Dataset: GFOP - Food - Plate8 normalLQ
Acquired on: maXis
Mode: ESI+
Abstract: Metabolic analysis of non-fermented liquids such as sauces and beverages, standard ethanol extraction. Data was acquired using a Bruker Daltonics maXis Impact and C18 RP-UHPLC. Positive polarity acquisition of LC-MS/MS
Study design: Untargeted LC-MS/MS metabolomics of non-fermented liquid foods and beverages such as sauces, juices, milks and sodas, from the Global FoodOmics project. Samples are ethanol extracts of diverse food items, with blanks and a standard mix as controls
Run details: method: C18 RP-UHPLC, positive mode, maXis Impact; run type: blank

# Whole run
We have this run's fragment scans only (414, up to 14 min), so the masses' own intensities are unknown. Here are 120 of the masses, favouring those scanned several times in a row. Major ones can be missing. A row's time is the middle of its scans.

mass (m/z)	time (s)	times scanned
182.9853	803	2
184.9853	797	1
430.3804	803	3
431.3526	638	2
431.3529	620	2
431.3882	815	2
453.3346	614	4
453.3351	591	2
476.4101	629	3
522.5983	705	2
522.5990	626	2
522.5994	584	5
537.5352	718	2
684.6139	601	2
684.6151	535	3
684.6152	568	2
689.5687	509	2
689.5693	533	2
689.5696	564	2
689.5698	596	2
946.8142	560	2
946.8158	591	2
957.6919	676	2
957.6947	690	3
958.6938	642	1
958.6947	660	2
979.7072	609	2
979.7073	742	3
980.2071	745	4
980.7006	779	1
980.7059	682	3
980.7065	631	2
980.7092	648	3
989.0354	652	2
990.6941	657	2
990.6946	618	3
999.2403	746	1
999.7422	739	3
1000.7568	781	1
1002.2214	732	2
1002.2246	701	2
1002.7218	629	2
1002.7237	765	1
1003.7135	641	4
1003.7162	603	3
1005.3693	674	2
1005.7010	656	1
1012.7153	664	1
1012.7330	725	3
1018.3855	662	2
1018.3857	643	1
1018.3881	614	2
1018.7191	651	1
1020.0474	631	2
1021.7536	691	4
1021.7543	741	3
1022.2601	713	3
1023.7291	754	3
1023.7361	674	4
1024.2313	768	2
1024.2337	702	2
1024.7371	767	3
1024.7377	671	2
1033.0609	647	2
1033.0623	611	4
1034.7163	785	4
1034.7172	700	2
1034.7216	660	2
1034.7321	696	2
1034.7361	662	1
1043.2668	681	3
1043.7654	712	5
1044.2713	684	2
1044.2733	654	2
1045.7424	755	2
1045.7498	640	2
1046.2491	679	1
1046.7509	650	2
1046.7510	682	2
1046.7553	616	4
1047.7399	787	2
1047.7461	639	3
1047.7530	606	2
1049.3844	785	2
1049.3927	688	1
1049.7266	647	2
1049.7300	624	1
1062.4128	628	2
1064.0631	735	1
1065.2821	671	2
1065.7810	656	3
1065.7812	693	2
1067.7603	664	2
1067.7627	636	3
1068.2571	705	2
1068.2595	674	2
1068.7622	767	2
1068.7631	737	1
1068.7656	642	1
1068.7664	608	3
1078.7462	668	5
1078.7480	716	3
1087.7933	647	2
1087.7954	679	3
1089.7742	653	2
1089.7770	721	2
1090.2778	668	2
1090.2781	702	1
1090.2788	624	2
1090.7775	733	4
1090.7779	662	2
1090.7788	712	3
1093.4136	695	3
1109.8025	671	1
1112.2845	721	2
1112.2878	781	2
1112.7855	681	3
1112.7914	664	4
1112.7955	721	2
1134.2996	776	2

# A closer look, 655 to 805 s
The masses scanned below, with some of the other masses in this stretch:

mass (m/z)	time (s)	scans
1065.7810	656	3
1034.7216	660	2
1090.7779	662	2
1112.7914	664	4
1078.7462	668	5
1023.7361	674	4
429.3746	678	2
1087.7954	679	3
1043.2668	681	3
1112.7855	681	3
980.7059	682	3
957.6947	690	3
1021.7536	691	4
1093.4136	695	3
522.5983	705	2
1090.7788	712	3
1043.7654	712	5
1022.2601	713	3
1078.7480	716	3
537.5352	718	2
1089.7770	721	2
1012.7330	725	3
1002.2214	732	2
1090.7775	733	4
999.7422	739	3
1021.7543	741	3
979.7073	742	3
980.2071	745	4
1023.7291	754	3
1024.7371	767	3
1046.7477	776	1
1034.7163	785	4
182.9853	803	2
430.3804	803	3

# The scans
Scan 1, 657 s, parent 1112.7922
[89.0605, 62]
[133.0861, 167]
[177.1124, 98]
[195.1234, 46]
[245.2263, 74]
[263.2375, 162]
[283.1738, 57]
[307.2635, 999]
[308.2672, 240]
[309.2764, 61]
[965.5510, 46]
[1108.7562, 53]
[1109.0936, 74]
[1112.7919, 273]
Low-mass fragments fit 89.0605 C4H9O2+.

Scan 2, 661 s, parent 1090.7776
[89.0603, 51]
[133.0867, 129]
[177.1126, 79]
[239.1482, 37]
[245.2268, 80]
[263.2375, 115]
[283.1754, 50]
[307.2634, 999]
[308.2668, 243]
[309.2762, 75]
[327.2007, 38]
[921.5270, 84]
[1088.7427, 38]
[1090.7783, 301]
Low-mass fragments fit 89.0603 C4H9O2+.

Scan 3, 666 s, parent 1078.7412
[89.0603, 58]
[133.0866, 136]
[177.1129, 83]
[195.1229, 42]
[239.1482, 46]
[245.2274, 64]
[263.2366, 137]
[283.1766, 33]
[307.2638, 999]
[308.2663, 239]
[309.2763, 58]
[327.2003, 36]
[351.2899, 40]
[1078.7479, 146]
Low-mass fragments fit 89.0603 C4H9O2+.

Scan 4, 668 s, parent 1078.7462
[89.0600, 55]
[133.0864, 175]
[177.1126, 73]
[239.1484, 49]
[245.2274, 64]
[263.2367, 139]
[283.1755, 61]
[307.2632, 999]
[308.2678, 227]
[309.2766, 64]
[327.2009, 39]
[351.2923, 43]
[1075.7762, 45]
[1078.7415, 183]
Low-mass fragments fit 89.0600 C4H9O2+.

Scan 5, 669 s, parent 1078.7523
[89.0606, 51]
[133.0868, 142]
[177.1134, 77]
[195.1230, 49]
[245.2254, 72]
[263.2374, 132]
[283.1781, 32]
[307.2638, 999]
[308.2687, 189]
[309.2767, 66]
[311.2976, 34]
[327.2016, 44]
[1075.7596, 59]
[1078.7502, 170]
Low-mass fragments fit 89.0606 C4H9O2+.

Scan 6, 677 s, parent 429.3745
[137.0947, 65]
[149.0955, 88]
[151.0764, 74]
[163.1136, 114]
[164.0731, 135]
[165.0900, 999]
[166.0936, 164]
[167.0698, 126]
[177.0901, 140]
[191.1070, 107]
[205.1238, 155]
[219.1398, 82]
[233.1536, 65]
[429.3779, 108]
The ion is C29H49O2+. Likely class: Prenol lipids. A better scan would help confirm this.
Peak assignments:
  m/z 149.0955 C10H13O+
  m/z 165.0900 C10H13O2+
  m/z 177.0901 C11H13O2+
  m/z 191.1070 C12H15O2+
  m/z 233.1536 C15H21O2+ (C14H28 lost)

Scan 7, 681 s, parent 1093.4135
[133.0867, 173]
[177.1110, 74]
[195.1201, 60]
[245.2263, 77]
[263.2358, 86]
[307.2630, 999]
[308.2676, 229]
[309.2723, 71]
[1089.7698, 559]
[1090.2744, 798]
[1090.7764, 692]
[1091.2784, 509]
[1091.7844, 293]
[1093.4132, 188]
Unknown.

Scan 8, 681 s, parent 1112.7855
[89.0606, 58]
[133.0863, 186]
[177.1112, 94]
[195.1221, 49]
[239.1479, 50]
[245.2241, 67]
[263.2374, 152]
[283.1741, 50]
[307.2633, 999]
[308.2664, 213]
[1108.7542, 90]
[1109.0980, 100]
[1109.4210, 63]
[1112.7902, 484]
Low-mass fragments fit 89.0606 C4H9O2+.

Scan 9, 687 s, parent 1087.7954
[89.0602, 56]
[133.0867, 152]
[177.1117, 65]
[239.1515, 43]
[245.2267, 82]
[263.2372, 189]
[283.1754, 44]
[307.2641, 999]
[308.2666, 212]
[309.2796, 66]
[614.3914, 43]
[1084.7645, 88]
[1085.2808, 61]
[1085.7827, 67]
Low-mass fragments fit 89.0602 C4H9O2+.

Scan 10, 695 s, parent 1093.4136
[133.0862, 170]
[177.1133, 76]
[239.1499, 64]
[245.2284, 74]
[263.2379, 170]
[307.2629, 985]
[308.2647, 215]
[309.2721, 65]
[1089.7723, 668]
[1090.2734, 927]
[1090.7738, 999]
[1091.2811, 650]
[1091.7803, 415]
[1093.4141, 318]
No confident match or formula.

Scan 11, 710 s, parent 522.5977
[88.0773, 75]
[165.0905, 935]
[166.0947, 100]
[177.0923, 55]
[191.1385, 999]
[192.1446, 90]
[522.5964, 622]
Best ion formula, uncertain: C36H76N+. A better scan would help confirm this. Much of the strong signal is not assigned to this ion.

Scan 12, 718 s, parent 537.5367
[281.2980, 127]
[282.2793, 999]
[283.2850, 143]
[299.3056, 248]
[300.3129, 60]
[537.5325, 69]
Tentatively N-[2-(hexadecanoylamino)ethyl]hexadecanamide, CCCCCCCCCCCCCCCC(=O)NCCNC(=O)CCCCCCCCCCCCCCC or a related isomer (C34H68N2O2, [M+H]+). Likely class: Fatty Acyls.
Peak assignments:
  m/z 282.2793 C18H36NO+
  m/z 299.3056 C18H39N2O+
  m/z 537.5325 C34H69N2O2+ precursor

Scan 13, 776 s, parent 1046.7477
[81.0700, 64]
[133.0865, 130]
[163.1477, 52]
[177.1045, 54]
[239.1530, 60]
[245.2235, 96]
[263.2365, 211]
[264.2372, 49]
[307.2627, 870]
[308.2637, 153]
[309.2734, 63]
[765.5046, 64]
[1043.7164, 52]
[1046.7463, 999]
Low-mass fragments fit 163.1477 C12H19+, 81.0700 C6H9+.

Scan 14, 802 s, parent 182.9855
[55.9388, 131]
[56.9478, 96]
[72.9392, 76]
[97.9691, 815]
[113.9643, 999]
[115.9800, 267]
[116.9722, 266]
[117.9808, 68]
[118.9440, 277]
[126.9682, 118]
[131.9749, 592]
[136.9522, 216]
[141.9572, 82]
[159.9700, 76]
Reads as inorganic or metal-containing ion.

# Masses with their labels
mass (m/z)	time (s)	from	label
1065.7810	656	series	probably an ethoxylated polymer, one of a series 44.026 Da apart in neutral mass
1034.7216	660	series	probably an ethoxylated polymer, one of a series 44.026 Da apart in neutral mass
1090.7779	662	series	probably an ethoxylated polymer, one of a series 44.026 Da apart in neutral mass
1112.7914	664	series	probably an ethoxylated polymer, one of a series 44.026 Da apart in neutral mass
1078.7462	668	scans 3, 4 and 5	unknown
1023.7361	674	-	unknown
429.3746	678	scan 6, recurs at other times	probably C29H49O2+ (perhaps background, or a peak's tail)
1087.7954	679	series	probably an ethoxylated polymer, one of a series 44.026 Da apart in neutral mass
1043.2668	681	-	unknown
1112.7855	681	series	probably an ethoxylated polymer, one of a series 44.026 Da apart in neutral mass
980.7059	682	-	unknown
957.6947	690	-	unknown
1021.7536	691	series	probably an ethoxylated polymer, one of a series 44.026 Da apart in neutral mass
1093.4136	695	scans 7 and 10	unknown
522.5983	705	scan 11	tentatively C36H76N+ (the spectrum may be mixed)
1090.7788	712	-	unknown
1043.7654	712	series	probably an ethoxylated polymer, one of a series 44.026 Da apart in neutral mass
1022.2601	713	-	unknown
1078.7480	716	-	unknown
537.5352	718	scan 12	tentatively N-[2-(hexadecanoylamino)ethyl]hexadecanamide or an isomer, C34H68N2O2 [M+H]+, usually a lab contaminant
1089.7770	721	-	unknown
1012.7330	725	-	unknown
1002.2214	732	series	probably an ethoxylated polymer, one of a series 44.026 Da apart in neutral mass
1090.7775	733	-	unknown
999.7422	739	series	probably an ethoxylated polymer, one of a series 44.026 Da apart in neutral mass
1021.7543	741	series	probably an ethoxylated polymer, one of a series 44.026 Da apart in neutral mass
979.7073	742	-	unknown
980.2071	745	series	probably an ethoxylated polymer, one of a series 44.026 Da apart in neutral mass
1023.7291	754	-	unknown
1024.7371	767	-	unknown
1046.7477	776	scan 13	unknown
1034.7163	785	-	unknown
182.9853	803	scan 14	probably an inorganic or metal-containing ion
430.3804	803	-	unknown